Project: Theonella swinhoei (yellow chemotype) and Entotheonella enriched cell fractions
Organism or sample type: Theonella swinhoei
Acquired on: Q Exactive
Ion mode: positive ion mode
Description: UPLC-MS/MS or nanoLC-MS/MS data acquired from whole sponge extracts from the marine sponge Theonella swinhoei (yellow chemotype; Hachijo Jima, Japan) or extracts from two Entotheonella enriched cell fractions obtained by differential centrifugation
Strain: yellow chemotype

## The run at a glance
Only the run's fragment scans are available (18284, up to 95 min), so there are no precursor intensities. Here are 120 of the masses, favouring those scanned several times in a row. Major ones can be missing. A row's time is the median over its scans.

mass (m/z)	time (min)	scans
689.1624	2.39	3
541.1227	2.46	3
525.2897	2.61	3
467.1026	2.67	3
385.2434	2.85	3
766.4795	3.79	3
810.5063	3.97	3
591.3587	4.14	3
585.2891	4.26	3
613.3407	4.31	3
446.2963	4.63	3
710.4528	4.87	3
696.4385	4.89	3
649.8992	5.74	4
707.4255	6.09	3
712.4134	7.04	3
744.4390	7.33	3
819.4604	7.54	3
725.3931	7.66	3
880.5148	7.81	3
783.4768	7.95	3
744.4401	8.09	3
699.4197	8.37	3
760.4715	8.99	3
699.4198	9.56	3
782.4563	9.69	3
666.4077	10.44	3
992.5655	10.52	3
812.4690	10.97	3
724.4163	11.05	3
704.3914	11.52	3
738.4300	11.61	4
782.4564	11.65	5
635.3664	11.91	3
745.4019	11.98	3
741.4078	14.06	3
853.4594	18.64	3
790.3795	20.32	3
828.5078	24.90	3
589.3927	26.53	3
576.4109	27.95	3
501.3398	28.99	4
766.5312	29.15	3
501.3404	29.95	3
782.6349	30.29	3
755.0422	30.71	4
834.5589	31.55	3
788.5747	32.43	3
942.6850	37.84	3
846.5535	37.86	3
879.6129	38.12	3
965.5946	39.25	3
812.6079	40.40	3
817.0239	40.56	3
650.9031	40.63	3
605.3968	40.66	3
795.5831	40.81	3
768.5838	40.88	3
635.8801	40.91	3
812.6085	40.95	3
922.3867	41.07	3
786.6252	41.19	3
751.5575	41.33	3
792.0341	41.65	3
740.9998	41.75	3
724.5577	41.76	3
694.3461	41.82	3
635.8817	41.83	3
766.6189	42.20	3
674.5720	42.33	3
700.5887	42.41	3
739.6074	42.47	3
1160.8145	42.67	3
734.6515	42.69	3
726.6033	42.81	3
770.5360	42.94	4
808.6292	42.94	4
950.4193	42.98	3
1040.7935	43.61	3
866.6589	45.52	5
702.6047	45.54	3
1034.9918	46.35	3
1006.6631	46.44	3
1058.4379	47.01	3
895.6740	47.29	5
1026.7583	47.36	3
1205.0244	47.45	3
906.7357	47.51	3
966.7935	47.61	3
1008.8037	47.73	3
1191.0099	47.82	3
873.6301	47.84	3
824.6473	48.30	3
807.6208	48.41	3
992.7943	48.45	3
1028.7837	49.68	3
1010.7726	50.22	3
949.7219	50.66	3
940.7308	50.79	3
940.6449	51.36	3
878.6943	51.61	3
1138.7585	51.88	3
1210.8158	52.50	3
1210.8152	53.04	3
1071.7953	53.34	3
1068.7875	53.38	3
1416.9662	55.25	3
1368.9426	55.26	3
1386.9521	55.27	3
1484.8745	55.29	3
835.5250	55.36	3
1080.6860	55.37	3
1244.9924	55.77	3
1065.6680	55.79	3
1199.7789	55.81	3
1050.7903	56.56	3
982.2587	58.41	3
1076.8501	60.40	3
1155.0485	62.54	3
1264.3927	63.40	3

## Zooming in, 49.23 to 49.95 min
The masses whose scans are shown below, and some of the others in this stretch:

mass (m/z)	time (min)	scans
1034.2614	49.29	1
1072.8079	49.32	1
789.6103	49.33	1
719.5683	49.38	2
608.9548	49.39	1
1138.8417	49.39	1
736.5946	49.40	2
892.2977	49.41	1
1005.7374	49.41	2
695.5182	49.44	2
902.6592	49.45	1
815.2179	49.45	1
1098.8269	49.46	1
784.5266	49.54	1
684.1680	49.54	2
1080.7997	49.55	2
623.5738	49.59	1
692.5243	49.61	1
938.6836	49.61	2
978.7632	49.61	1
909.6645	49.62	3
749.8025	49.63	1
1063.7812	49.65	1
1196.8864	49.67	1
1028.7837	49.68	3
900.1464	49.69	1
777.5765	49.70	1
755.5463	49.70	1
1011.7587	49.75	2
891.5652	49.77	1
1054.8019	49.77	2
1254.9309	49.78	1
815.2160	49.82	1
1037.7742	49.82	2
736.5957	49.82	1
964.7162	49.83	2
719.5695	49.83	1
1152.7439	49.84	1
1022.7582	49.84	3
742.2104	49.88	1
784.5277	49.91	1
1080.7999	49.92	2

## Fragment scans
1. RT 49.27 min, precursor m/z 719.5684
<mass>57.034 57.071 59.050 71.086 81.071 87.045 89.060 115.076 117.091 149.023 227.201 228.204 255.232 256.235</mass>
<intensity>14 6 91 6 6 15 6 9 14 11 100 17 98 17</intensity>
Ion formula probably C40H79O10+. Another ion of the same compound would help confirm this. Confidence 0.81.
Peaks: m/z 57.034 C3H5O+; m/z 57.071 C4H9+; m/z 59.050 C3H7O+; m/z 71.086 C5H11+; m/z 81.071 C6H9+; m/z 87.045 C4H7O2+; m/z 115.076 C6H11O2+; m/z 117.091 C6H13O2+; m/z 227.201 C14H27O2+; m/z 255.232 C16H31O2+

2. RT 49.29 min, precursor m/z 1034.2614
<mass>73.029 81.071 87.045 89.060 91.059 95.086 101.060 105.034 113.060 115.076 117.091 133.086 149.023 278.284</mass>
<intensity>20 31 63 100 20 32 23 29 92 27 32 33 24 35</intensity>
Low-mass fragments fit 89.060 C4H9O2+, 87.045 C4H7O2+, 81.071 C6H9+, 73.029 C3H5O2+.

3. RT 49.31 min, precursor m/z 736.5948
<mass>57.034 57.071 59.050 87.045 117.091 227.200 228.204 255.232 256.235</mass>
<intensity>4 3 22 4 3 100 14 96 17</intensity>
Likely formula C40H78O10 ([M+NH4]+, ion C40H82NO10+). Confidence 0.92.
Chance of each structure for C40H78O10 [M+NH4]+: CCCCCCCCCCCCCC(=O)OCCOCCOCCOCCOCCOCCOCCOC(=O)CCCCCCCCCCC (in silico) 19%; other 81%
Peaks: m/z 59.050 C3H7O+; m/z 87.045 C4H7O2+; m/z 227.200 C14H27O2+; m/z 255.232 C16H31O2+

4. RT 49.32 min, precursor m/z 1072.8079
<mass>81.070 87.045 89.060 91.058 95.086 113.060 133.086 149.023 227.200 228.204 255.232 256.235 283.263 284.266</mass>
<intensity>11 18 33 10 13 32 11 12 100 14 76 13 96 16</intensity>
Low-mass fragments fit 89.060 C4H9O2+, 87.045 C4H7O2+, 81.070 C6H9+.

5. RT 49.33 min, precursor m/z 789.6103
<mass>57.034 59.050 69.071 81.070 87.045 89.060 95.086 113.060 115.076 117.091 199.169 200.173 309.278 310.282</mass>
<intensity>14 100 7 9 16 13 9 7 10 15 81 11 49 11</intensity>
Low-mass fragments fit 89.060 C4H9O2+, 87.045 C4H7O2+, 81.070 C6H9+, 69.071 C5H9+, 59.050 C3H7O+, 57.034 C3H5O+.

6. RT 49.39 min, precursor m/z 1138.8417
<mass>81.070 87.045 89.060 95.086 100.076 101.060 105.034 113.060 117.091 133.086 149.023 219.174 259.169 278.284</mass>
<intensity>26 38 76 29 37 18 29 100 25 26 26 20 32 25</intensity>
Ion formula probably C57H120NO20+. This spectrum alone may not be enough to confirm it. Confidence 0.64.
Peaks: m/z 81.070 C6H9+; m/z 87.045 C4H7O2+; m/z 89.060 C4H9O2+; m/z 95.086 C7H11+; m/z 101.060 C5H9O2+; m/z 105.034 C7H5O+; m/z 113.060 C6H9O2+; m/z 117.091 C6H13O2+; m/z 219.174 C15H23O+; m/z 259.169 C17H23O2+; m/z 278.284 C19H36N+

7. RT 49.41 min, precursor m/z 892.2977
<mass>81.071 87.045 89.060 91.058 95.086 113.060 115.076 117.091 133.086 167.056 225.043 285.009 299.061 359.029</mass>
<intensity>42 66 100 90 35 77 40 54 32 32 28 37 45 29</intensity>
Low-mass fragments fit 89.060 C4H9O2+, 87.045 C4H7O2+, 81.071 C6H9+.

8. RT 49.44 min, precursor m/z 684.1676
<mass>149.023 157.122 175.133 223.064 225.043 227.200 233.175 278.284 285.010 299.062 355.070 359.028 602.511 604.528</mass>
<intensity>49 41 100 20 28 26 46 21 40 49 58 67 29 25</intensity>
Reads as siloxane background ion. Confidence 0.95.

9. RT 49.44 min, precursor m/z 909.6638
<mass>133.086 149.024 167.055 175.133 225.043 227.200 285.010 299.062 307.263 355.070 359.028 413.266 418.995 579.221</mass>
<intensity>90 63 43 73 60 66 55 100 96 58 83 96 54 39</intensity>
Reads as siloxane background ion. Confidence 0.95.

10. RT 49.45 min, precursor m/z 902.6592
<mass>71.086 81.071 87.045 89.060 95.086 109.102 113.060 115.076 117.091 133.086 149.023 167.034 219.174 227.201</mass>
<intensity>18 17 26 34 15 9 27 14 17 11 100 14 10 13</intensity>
Low-mass fragments fit 89.060 C4H9O2+, 87.045 C4H7O2+, 81.071 C6H9+, 71.086 C5H11+.

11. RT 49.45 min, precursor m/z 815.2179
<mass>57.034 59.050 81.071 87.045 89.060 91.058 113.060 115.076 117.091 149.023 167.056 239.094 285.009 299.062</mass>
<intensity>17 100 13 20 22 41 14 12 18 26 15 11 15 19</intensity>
Low-mass fragments fit 89.060 C4H9O2+, 87.045 C4H7O2+, 81.071 C6H9+, 59.050 C3H7O+, 57.034 C3H5O+.

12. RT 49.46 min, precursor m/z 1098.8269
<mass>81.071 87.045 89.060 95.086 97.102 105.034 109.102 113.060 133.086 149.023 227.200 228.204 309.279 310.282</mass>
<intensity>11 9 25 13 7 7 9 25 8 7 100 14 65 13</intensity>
Low-mass fragments fit 97.102 C7H13+, 89.060 C4H9O2+, 87.045 C4H7O2+, 81.071 C6H9+.

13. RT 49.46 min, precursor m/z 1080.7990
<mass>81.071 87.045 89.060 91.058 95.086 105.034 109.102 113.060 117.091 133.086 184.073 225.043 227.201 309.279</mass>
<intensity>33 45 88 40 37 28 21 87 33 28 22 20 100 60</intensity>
Low-mass fragments fit 89.060 C4H9O2+, 87.045 C4H7O2+, 81.071 C6H9+.

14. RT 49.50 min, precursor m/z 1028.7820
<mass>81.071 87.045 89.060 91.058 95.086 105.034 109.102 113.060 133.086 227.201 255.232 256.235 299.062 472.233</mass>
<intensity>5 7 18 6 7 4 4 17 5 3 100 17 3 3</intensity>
Low-mass fragments fit 89.060 C4H9O2+, 87.045 C4H7O2+, 81.071 C6H9+.

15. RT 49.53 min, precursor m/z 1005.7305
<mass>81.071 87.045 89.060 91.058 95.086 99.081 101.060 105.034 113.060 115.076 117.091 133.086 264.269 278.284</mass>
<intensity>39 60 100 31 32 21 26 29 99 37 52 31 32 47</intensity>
Low-mass fragments fit 89.060 C4H9O2+, 87.045 C4H7O2+, 81.071 C6H9+.

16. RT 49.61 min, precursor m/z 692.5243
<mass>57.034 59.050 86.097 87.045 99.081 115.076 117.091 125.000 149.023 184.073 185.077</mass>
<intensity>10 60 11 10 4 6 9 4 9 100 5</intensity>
PC 29:0, C37H74NO8P, [M+H]+; phosphatidylcholine by its class-specific fragments.
Peaks: m/z 57.034 C3H5O+; m/z 59.050 C3H7O+; m/z 86.097 C5H12N+; m/z 87.045 C4H7O2+; m/z 99.081 C6H11O+; m/z 115.076 C6H11O2+; m/z 117.091 C6H13O2+; m/z 125.000 C2H6O4P+; m/z 184.073 C5H15NO4P+

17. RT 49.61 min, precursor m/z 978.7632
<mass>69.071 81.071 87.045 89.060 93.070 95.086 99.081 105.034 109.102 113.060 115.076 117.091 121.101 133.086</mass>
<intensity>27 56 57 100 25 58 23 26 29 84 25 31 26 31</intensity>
Low-mass fragments fit 89.060 C4H9O2+, 87.045 C4H7O2+, 81.071 C6H9+, 69.071 C5H9+.

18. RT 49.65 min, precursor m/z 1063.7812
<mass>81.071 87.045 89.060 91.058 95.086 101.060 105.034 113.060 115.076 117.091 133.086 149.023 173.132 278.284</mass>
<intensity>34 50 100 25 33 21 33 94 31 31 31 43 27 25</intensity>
Low-mass fragments fit 89.060 C4H9O2+, 87.045 C4H7O2+, 81.071 C6H9+.

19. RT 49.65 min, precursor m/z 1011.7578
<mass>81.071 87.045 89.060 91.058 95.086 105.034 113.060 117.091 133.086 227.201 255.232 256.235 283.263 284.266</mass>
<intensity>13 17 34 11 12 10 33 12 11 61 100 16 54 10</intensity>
Low-mass fragments fit 89.060 C4H9O2+, 87.045 C4H7O2+, 81.071 C6H9+.

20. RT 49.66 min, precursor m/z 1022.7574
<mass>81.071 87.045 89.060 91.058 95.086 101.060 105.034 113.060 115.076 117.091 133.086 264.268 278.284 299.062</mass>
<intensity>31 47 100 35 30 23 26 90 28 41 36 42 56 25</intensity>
Ion formula probably C51H108NO18+. This spectrum alone may not be enough to confirm it. Confidence 0.57.
Peaks: m/z 81.071 C6H9+; m/z 87.045 C4H7O2+; m/z 89.060 C4H9O2+; m/z 95.086 C7H11+; m/z 101.060 C5H9O2+; m/z 105.034 C7H5O+; m/z 113.060 C6H9O2+; m/z 115.076 C6H11O2+; m/z 117.091 C6H13O2+; m/z 264.268 C18H34N+; m/z 278.284 C19H36N+

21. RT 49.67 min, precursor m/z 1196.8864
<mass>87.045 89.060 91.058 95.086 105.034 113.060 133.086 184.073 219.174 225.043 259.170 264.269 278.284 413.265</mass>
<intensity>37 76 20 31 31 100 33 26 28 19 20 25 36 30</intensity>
Low-mass fragments fit 89.060 C4H9O2+, 87.045 C4H7O2+.

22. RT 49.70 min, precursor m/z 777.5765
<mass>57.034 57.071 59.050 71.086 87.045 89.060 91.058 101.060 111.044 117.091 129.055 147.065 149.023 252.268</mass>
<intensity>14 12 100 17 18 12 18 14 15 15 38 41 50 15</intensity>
Low-mass fragments fit 89.060 C4H9O2+, 87.045 C4H7O2+, 71.086 C5H11+, 59.050 C3H7O+, 57.071 C4H9+, 57.034 C3H5O+.

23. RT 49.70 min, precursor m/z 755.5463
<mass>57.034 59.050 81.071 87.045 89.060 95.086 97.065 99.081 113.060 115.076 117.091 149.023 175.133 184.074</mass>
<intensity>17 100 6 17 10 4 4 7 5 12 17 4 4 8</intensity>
The ion is C39H79O13+. Confidence 0.93.
Peaks: m/z 57.034 C3H5O+; m/z 59.050 C3H7O+; m/z 81.071 C6H9+; m/z 87.045 C4H7O2+; m/z 89.060 C4H9O2+; m/z 95.086 C7H11+; m/z 99.081 C6H11O+; m/z 113.060 C6H9O2+; m/z 115.076 C6H11O2+; m/z 117.091 C6H13O2+; m/z 175.133 C9H19O3+

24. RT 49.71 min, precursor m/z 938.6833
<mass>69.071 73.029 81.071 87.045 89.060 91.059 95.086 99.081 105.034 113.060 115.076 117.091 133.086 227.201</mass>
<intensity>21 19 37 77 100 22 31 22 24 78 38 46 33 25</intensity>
Low-mass fragments fit 89.060 C4H9O2+, 87.045 C4H7O2+, 81.071 C6H9+, 73.029 C3H5O2+, 69.071 C5H9+.

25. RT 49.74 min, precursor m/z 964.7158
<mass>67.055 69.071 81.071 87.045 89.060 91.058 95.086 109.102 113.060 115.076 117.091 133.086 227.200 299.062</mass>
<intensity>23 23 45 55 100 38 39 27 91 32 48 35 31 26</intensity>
Ion formula probably C48H102NO17+. This spectrum alone may not be enough to confirm it. Confidence 0.62.
Peaks: m/z 67.055 C5H7+; m/z 69.071 C5H9+; m/z 81.071 C6H9+; m/z 87.045 C4H7O2+; m/z 89.060 C4H9O2+; m/z 95.086 C7H11+; m/z 109.102 C8H13+; m/z 113.060 C6H9O2+; m/z 115.076 C6H11O2+; m/z 117.091 C6H13O2+; m/z 227.200 C14H27O2+

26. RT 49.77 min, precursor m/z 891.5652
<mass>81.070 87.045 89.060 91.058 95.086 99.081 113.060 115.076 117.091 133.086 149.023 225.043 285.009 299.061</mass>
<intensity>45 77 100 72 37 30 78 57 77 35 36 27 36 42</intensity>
Low-mass fragments fit 89.060 C4H9O2+, 87.045 C4H7O2+, 81.070 C6H9+.

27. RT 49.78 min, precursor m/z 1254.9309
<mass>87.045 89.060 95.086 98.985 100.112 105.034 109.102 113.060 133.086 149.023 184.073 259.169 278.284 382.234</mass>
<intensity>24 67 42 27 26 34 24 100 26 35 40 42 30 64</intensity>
Low-mass fragments fit 100.112 C6H14N+, 89.060 C4H9O2+, 87.045 C4H7O2+.

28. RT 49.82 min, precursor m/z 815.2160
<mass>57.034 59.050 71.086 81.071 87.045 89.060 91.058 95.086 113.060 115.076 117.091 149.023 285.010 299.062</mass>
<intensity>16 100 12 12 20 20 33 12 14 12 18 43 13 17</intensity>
Low-mass fragments fit 89.060 C4H9O2+, 87.045 C4H7O2+, 81.071 C6H9+, 71.086 C5H11+, 59.050 C3H7O+, 57.034 C3H5O+.

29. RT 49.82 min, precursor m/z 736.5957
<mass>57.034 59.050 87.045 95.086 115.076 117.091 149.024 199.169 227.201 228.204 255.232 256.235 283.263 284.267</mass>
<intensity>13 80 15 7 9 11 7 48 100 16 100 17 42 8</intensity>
Likely formula C40H78O10 ([M+NH4]+, ion C40H82NO10+). A better scan would help confirm this. Confidence 0.85.
Chance of each structure for C40H78O10 [M+NH4]+: CCCCCCCCCCCCCC(=O)OCCOCCOCCOCCOCCOCCOCCOC(=O)CCCCCCCCCCC (in silico) 15%; other 85%
Peaks: m/z 57.034 C3H5O+; m/z 59.050 C3H7O+; m/z 87.045 C4H7O2+; m/z 95.086 C7H11+; m/z 115.076 C6H11O2+; m/z 117.091 C6H13O2+; m/z 199.169 C12H23O2+; m/z 227.201 C14H27O2+; m/z 255.232 C16H31O2+; m/z 283.263 C18H35O2+

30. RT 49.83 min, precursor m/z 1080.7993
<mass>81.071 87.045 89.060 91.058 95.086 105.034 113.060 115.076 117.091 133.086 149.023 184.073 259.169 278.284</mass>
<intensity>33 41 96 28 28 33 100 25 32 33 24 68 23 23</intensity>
Low-mass fragments fit 89.060 C4H9O2+, 87.045 C4H7O2+, 81.071 C6H9+.

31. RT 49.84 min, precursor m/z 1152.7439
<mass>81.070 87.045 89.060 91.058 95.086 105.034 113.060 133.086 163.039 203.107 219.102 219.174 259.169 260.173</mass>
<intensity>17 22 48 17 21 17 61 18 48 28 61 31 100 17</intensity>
Low-mass fragments fit 89.060 C4H9O2+, 87.045 C4H7O2+, 81.070 C6H9+.

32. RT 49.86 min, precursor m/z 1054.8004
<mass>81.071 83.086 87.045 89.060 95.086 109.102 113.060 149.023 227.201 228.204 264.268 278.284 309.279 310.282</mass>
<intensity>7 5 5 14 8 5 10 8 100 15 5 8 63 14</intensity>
Low-mass fragments fit 89.060 C4H9O2+, 87.045 C4H7O2+, 81.071 C6H9+.

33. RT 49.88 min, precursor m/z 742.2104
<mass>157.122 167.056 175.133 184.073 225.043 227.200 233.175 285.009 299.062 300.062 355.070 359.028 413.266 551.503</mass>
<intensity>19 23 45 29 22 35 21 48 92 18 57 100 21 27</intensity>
Reads as siloxane background ion. Confidence 0.95.

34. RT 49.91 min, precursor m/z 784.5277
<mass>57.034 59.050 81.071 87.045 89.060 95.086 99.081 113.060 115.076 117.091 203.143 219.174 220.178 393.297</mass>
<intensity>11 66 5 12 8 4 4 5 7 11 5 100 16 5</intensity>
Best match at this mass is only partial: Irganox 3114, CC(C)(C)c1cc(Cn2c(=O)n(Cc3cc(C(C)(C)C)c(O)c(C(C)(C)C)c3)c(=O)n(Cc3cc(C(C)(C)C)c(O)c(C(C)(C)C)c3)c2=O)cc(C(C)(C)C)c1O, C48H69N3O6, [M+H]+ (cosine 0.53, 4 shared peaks). Low-mass fragments fit 89.060 C4H9O2+, 87.045 C4H7O2+, 59.050 C3H7O+, 57.034 C3H5O+.

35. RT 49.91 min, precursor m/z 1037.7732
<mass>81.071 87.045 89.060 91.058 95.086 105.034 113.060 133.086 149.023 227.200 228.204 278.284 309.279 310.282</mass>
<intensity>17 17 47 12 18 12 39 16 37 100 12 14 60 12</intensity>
Low-mass fragments fit 89.060 C4H9O2+, 87.045 C4H7O2+, 81.071 C6H9+.

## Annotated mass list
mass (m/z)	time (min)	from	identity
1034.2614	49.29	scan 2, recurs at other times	unknown (perhaps background, or a peak's tail)
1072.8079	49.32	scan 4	unknown
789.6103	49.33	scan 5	unknown
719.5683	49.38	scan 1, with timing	probably [M+H]+ of the molecule that gives 736.5946 (C40H78O10)
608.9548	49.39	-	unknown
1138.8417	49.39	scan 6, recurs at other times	tentatively C57H120NO20+ (perhaps background, or a peak's tail)
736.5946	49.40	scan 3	probably C40H78O10 [M+NH4]+
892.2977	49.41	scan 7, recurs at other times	unknown (perhaps background, or a peak's tail)
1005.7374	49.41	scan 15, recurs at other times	unknown (perhaps background, or a peak's tail)
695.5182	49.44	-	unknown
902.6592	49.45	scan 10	unknown
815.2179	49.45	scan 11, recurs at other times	unknown (perhaps background, or a peak's tail)
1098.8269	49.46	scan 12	unknown
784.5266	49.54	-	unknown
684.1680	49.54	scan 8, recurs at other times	probably a siloxane background ion (perhaps background, or a peak's tail)
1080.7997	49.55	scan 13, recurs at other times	unknown (perhaps background, or a peak's tail)
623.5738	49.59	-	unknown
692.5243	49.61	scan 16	PC 29:0, C37H74NO8P [M+H]+
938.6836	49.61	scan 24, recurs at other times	unknown (perhaps background, or a peak's tail)
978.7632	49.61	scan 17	unknown
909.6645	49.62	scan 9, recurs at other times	probably a siloxane background ion (perhaps background, or a peak's tail)
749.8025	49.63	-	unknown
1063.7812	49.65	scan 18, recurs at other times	unknown (perhaps background, or a peak's tail)
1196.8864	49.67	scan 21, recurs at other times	unknown (perhaps background, or a peak's tail)
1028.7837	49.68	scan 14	unknown
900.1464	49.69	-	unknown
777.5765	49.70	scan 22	unknown
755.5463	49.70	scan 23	C39H79O13+
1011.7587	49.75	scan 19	unknown
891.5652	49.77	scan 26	unknown
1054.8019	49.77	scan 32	unknown
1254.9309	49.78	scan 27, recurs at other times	unknown (perhaps background, or a peak's tail)
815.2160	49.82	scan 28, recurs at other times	unknown (perhaps background, or a peak's tail)
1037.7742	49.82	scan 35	unknown
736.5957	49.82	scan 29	probably C40H78O10 [M+NH4]+
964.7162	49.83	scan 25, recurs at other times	tentatively C48H102NO17+ (perhaps background, or a peak's tail)
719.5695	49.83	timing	probably [M+H]+ of the molecule that gives 736.5957 (C40H78O10)
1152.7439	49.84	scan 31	unknown
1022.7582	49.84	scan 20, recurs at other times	tentatively C51H108NO18+ (perhaps background, or a peak's tail)
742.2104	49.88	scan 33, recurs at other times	probably a siloxane background ion (perhaps background, or a peak's tail)
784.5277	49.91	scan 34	unknown
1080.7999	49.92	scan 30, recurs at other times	unknown (perhaps background, or a peak's tail)

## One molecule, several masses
- At 49.40 min, 2 masses probably come from one molecule, C40H78O10: 736.5946 [M+NH4]+ and 719.5683 [M+H]+.
- At 49.82 min, 2 masses probably come from one molecule, C40H78O10: 736.5957 [M+NH4]+ and 719.5695 [M+H]+.